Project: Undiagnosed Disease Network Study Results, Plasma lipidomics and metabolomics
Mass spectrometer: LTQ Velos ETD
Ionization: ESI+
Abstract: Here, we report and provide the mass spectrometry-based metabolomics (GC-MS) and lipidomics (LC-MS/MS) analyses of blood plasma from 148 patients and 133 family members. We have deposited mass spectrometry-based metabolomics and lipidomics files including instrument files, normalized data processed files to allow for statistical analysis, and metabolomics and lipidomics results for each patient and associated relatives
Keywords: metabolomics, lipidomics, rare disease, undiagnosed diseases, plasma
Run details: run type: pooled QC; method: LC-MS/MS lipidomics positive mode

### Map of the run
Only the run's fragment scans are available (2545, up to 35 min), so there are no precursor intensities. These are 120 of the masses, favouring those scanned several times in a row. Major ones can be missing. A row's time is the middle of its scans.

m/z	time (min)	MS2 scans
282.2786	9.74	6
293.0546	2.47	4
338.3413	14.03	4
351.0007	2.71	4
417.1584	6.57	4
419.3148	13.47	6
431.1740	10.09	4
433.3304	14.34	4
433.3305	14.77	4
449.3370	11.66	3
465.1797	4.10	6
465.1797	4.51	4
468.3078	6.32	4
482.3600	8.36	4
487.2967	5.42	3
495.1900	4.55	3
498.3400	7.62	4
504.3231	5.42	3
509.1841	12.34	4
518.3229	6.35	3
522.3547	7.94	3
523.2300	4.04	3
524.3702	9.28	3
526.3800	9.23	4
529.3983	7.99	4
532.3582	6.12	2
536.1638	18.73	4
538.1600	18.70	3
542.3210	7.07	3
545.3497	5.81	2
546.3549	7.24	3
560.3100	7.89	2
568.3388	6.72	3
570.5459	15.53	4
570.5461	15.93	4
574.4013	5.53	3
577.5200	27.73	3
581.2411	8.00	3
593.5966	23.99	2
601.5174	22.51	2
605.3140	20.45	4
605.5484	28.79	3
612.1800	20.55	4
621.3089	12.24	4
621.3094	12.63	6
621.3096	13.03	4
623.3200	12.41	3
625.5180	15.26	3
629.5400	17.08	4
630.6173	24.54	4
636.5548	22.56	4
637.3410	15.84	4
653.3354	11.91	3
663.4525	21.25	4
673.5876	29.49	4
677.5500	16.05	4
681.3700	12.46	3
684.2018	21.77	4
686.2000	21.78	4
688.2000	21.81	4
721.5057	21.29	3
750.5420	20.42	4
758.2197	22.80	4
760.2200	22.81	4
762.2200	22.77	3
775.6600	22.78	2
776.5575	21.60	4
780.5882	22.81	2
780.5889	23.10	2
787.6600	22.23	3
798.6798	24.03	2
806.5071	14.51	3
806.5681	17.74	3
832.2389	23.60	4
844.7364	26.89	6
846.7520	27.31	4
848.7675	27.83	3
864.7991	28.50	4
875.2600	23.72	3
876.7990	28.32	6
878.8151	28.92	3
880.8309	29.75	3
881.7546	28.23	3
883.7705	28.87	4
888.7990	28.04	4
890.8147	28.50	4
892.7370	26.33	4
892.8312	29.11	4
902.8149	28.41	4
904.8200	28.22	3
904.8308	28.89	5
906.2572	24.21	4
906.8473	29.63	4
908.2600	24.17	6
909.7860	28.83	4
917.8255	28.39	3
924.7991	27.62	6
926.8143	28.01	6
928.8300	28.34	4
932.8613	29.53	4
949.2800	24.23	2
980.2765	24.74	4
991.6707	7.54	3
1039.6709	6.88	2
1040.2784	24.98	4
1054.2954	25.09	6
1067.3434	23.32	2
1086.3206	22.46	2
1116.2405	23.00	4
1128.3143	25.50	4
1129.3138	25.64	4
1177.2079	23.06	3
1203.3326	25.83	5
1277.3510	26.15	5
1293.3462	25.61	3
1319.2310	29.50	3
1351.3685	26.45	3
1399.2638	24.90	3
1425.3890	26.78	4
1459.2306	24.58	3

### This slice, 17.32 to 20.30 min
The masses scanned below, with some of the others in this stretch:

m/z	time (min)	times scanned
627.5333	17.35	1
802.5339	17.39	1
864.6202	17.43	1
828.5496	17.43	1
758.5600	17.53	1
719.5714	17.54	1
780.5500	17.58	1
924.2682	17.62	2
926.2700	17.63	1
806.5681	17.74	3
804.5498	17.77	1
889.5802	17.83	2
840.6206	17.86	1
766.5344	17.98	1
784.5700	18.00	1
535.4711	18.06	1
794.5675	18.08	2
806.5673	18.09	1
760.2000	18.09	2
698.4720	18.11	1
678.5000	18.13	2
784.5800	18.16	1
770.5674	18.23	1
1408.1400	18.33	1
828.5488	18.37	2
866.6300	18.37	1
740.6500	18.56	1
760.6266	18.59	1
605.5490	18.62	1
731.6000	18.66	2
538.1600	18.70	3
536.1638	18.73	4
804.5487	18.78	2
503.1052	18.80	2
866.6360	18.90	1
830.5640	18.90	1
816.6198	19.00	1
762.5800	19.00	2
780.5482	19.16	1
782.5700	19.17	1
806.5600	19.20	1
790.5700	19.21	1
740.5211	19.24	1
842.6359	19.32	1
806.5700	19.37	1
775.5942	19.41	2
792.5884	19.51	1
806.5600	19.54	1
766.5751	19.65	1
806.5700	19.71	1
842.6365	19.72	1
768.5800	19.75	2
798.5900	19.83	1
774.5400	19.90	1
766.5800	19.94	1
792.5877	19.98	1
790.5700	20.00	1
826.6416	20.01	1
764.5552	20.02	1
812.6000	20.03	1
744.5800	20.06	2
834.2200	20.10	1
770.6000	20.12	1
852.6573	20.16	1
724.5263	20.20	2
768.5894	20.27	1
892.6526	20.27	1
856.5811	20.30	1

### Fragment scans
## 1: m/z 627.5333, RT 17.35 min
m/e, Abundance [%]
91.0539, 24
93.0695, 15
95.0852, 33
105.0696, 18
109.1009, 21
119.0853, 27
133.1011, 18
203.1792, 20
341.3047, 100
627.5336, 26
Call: Best ion formula, uncertain: C41H71O4+.
Peak assignments:
- 91.0539 C7H7+
- 93.0695 C7H9+
- 95.0852 C7H11+
- 105.0696 C8H9+
- 109.1009 C8H13+
- 119.0853 C9H11+
- 133.1011 C10H13+
- 203.1792 C15H23+
- 341.3047 C21H41O3+
- 627.5336 precursor

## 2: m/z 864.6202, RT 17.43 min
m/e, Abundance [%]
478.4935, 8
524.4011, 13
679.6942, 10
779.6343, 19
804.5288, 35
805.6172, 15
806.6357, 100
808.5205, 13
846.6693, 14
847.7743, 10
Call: Best ion formula, uncertain: C46H90NO11S+. This scan alone may not settle the call.

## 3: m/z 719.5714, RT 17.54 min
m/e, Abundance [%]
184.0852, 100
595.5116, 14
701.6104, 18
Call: C39H80N2O7P+; most likely C39H79N2O7P as [M+H]+. No structure assigned. This scan alone may not settle the call. (p = 0.74)

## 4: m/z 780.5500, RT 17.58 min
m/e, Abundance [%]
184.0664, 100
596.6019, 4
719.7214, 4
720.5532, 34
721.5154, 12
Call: Best ion formula, uncertain: C44H79NO8P+.

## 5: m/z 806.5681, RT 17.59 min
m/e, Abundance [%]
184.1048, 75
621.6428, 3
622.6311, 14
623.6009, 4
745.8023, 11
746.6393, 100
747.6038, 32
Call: Best ion formula, uncertain: C46H81NO8P+. This scan alone may not settle the call. Much of the strong signal is not assigned to this ion.

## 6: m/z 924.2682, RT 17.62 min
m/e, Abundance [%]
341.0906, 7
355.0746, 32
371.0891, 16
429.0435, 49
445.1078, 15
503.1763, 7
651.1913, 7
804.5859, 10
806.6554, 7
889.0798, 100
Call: Likely siloxane background ion. This scan alone may not settle the call. (p = 0.93)

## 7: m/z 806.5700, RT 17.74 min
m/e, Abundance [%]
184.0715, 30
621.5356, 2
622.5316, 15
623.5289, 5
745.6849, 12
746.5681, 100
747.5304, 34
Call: Best ion formula, uncertain: C46H81NO8P+.

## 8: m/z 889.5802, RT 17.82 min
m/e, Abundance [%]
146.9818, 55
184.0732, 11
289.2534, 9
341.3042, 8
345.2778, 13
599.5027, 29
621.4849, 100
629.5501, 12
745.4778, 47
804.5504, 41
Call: Tentatively the lipid PI 38:3 (C47H85O13P, [M+H]+). This scan alone may not settle the call. (p = 0.68).
Peak assignments:
- 289.2534 C20H33O+
- 341.3042 C21H41O3+
- 345.2778 C23H37O2+
- 599.5027 C39H67O4+
- 621.4849 C34H70O7P+
- 629.5501 C41H73O4+
- 804.5504 C43H81O11P+•

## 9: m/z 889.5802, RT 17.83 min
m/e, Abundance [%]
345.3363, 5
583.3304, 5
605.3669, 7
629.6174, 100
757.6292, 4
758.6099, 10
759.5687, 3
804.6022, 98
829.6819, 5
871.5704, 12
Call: Best ion formula, uncertain: C47H86O13P+. This scan alone may not settle the call.

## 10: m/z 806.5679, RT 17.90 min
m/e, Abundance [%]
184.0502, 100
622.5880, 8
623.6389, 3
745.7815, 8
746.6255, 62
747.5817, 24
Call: Best ion formula, uncertain: C46H81NO8P+. (p = 0.80) Likely class: Glycerophospholipids. This scan alone may not settle the call.

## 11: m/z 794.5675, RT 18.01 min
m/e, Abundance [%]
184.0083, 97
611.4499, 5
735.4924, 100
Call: Best ion formula, uncertain: C45H81NO8P+. This scan alone may not settle the call. (p = 0.73).
Peak assignments:
- 735.4924 C42H72O8P+ (C3H9N lost)

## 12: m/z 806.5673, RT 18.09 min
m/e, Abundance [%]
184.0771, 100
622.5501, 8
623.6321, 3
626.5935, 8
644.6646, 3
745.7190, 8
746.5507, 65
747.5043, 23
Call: The ion is C46H81NO8P+. This scan alone may not settle the call.

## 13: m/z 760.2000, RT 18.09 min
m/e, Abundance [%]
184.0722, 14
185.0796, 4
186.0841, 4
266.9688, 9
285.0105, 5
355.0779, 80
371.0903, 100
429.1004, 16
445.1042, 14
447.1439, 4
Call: Likely siloxane background ion. This scan alone may not settle the call. (p = 0.93)

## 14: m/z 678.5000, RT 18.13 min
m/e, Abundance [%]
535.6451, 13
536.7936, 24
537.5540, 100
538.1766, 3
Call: Likely inorganic or metal-containing ion. This scan alone may not settle the call. (p = 0.78)

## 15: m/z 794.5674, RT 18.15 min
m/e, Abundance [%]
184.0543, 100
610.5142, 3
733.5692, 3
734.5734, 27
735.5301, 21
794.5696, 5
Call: Best ion formula, uncertain: C45H81NO8P+. This scan alone may not settle the call. Much of the strong signal is not assigned to this ion.

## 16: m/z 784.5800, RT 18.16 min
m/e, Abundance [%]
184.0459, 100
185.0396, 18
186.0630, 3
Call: Best ion formula, uncertain: C44H83NO8P+. This scan alone may not settle the call.

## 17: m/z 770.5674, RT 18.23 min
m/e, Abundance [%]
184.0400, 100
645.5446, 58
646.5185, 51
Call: Best ion formula, uncertain: C43H81NO8P+. (p = 0.80). Likely class: Glycerophospholipids.
Peak assignments:
- 184.0400 C11H6NO2+
- 645.5446 C41H73O5+
- 646.5185 C36H73NO6P+

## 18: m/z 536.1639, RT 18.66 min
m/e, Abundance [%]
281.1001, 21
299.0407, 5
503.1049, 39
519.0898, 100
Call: Likely siloxane background ion. This scan alone may not settle the call. (p = 0.93)

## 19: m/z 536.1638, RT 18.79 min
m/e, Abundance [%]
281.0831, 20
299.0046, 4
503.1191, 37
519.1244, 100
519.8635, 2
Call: Likely siloxane background ion. This scan alone may not settle the call. (p = 0.93)

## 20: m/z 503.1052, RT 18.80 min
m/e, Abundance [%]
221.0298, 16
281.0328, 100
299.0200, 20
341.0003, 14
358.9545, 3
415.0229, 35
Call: Likely siloxane background ion. This scan alone may not settle the call. (p = 0.93)

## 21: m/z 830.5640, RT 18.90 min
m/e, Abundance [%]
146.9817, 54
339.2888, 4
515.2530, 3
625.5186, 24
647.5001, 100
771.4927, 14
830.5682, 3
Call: C46H82NNaO8P+; most likely C46H82NO8P as [M+Na]+. No structure assigned. (p = 0.78). Likely class: Glycerophospholipids.
Peak assignments:
- 146.9817 C2H5NaO4P+
- 771.4927 C43H73NaO8P+ (C3H9N lost)
- 830.5682 precursor

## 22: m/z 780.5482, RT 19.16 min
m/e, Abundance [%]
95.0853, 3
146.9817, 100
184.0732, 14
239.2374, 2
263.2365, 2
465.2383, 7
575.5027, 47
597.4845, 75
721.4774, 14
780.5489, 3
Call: C42H80NNaO8P+; most likely C42H80NO8P as [M+Na]+. No structure assigned. (p = 0.83). Likely class: Glycerophospholipids.
Peak assignments:
- 146.9817 C2H5NaO4P+
- 465.2383 C23H39NaO6P+
- 721.4774 C39H71NaO8P+ (C3H9N lost)
- 780.5489 precursor

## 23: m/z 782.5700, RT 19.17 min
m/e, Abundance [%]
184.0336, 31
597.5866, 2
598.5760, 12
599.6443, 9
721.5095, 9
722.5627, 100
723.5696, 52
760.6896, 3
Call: Tentatively the lipid PC 36:4 (C44H80NO8P, [M+H]+). This scan alone may not settle the call. (p = 0.52).
Peak assignments:
- 598.5760 C37H76NO4+
- 722.5627 C43H79O6P+•
- 723.5696 C43H80O6P+ (CHNO2 lost)

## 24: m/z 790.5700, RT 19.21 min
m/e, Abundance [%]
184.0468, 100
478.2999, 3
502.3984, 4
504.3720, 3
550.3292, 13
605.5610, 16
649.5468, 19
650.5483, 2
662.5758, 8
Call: Best ion formula, uncertain: C46H81NO7P+. This scan alone may not settle the call.

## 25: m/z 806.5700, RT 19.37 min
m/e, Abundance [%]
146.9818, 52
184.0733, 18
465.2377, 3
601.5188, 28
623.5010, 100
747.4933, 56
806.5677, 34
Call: Likely the lipid PC 36:3 (C44H82NO8P, [M+Na]+). (p = 0.84).
Peak assignments:
- 146.9818 C2H5NaO4P+
- 747.4933 C41H73NaO8P+ (C3H9N lost)
- 806.5677 precursor

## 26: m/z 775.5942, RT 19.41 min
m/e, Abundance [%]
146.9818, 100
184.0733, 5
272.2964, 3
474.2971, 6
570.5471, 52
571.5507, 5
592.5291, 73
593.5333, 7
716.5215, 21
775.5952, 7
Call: Best ion formula, uncertain: C42H84N2O8P+. (p = 0.78). Likely class: Glycerophospholipids. This scan alone may not settle the call.
Peak assignments:
- 184.0733 C5H15NO4P+
- 474.2971 C24H45NO6P+
- 592.5291 C37H70NO4+
- 716.5215 C39H75NO8P+ (C3H9N lost)
- 775.5952 precursor

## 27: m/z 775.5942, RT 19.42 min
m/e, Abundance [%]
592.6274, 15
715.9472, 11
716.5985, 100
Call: Best ion formula, uncertain: C42H84N2O8P+. This scan alone may not settle the call.

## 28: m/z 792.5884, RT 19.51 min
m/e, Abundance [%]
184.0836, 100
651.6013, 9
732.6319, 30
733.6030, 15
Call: Best ion formula, uncertain: C46H83NO7P+. This scan alone may not settle the call. Much of the strong signal is not assigned to this ion.

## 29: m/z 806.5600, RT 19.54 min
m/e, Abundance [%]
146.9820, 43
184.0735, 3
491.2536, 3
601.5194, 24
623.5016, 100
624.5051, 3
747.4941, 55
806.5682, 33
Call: Best ion formula, uncertain: C44H82NNaO8P+. (p = 0.74). Likely class: Glycerophospholipids.
Peak assignments:
- 146.9820 C2H5NaO4P+
- 601.5194 C39H69O4+
- 747.4941 C41H73NaO8P+ (C3H9N lost)
- 806.5682 precursor

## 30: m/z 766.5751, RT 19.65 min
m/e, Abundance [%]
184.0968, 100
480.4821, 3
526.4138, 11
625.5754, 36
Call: Best ion formula, uncertain: C44H81NO7P+. This scan alone may not settle the call. (p = 0.73).
Peak assignments:
- 184.0968 C9H14NO3+

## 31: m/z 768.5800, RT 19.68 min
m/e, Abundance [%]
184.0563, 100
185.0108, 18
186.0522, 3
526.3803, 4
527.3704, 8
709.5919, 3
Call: Best ion formula, uncertain: C44H81NO7P+. The selected precursor is its M+2 isotope peak.

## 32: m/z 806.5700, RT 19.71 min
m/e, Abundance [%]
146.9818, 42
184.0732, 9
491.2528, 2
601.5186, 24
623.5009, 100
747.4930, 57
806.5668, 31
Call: Likely the lipid PC 36:3 (C44H82NO8P, [M+Na]+). (p = 0.84).
Peak assignments:
- 146.9818 C2H5NaO4P+
- 747.4930 C41H73NaO8P+ (C3H9N lost)
- 806.5668 precursor

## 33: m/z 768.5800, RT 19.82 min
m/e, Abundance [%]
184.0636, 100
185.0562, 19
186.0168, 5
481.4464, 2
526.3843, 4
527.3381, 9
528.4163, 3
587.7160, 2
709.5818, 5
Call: Best ion formula, uncertain: C44H81NO7P+. The selected precursor is its M+2 isotope peak. (p = 0.65)

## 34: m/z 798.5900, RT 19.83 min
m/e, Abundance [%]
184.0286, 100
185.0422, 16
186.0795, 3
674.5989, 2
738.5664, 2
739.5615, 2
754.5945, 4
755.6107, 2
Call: Best ion formula, uncertain: C45H83NO8P+. The selected precursor is its M+2 isotope peak. (p = 0.60)

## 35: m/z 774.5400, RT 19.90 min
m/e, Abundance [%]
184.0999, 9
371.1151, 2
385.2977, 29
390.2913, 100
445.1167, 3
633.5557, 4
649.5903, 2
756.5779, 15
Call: Best ion formula, uncertain: C45H77NO7P+. (p = 0.89). Likely class: Glycerophospholipids. This scan alone may not settle the call.
Peak assignments:
- 385.2977 C25H39NO2+•

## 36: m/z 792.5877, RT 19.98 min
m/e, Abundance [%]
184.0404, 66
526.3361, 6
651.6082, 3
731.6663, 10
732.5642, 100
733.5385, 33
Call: Best ion formula, uncertain: C46H83NO7P+.

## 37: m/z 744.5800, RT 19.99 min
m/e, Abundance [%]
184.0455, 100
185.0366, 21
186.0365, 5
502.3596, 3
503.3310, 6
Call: Best ion formula, uncertain: C42H81NO7P+. The selected precursor is its M+2 isotope peak.

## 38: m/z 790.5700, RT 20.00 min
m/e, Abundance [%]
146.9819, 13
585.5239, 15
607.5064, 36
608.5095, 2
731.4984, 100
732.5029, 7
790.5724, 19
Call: C44H82NNaO7P+; most likely C44H82NO7P as [M+Na]+. No structure assigned. (p = 0.74). Likely class: Glycerophospholipids.
Peak assignments:
- 146.9819 C2H5NaO4P+
- 731.4984 C41H73NaO7P+ (C3H9N lost)
- 790.5724 precursor

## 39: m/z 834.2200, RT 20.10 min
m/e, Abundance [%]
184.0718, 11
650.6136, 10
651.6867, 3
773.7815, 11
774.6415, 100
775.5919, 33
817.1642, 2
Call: Likely siloxane background ion. This scan alone may not settle the call. (p = 0.83)

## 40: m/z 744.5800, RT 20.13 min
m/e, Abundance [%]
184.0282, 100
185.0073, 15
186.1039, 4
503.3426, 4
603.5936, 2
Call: Best ion formula, uncertain: C42H81NO7P+. The selected precursor is its M+2 isotope peak. (p = 0.62)

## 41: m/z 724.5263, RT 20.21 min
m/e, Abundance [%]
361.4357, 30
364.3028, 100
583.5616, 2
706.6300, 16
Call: Best ion formula, uncertain: C41H75NO7P+. This scan alone may not settle the call.

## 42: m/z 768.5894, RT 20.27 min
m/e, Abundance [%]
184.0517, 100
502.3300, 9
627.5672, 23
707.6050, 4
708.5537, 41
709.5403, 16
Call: Best ion formula, uncertain: C44H83NO7P+. (p = 0.81). Likely class: Glycerophospholipids. This scan alone may not settle the call.
Peak assignments:
- 502.3300 C26H49NO6P+
- 709.5403 C41H76NO6P+•

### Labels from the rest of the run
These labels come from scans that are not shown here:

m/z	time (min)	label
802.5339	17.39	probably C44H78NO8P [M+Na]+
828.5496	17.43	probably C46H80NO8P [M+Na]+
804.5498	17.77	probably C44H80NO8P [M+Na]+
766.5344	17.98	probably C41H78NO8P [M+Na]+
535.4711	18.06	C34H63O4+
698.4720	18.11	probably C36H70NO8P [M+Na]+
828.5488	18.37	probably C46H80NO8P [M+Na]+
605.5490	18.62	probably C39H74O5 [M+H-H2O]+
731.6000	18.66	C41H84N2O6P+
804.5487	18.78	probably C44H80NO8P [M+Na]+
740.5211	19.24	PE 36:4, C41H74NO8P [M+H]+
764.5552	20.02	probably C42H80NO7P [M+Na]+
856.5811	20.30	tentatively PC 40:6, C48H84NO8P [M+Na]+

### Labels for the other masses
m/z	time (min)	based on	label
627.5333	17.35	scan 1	tentatively C41H71O4+
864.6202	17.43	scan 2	tentatively C46H90NO11S+
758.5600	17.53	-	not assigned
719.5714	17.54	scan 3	probably C39H79N2O7P [M+H]+
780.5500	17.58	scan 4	tentatively C44H79NO8P+
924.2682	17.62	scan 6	probably a siloxane background ion
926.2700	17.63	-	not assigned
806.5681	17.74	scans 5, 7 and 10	tentatively C46H81NO8P+ (the spectrum may be mixed)
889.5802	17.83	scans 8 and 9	tentatively PI 38:3, C47H85O13P [M+H]+
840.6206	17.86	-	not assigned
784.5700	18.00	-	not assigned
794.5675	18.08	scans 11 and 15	tentatively C45H81NO8P+
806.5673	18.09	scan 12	probably C46H81NO8P+
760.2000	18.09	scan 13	probably a siloxane background ion
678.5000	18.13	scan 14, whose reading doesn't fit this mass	not assigned
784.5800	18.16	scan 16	tentatively C44H83NO8P+
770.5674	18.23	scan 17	tentatively C43H81NO8P+
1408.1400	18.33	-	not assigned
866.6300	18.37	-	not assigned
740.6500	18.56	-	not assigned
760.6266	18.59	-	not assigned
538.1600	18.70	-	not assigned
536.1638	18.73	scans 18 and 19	probably a siloxane background ion
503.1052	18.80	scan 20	probably a siloxane background ion
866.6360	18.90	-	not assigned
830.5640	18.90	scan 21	probably C46H82NO8P [M+Na]+
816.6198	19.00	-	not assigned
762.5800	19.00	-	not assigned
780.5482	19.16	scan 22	probably C42H80NO8P [M+Na]+
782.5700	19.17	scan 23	tentatively PC 36:4, C44H80NO8P [M+H]+
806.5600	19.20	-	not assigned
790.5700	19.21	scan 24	tentatively C46H81NO7P+
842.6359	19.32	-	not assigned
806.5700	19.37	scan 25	likely PC 36:3, C44H82NO8P [M+Na]+
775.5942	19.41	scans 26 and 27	tentatively C42H84N2O8P+
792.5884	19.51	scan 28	tentatively C46H83NO7P+ (the spectrum may be mixed)
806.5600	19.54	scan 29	tentatively C44H82NNaO8P+
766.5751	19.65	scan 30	tentatively C44H81NO7P+
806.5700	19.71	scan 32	likely PC 36:3, C44H82NO8P [M+Na]+
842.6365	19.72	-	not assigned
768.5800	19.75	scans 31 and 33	perhaps an isotope peak of C44H81NO7P+
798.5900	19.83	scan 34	perhaps an isotope peak of C45H83NO8P+
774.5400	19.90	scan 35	tentatively C45H77NO7P+
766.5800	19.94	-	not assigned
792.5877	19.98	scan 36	tentatively C46H83NO7P+
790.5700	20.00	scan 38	probably C44H82NO7P [M+Na]+
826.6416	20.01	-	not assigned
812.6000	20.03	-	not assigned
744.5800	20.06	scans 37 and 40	perhaps an isotope peak of C42H81NO7P+
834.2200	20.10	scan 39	probably a siloxane background ion
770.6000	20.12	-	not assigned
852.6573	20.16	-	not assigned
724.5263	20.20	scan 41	tentatively C41H75NO7P+
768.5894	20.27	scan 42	tentatively C44H83NO7P+
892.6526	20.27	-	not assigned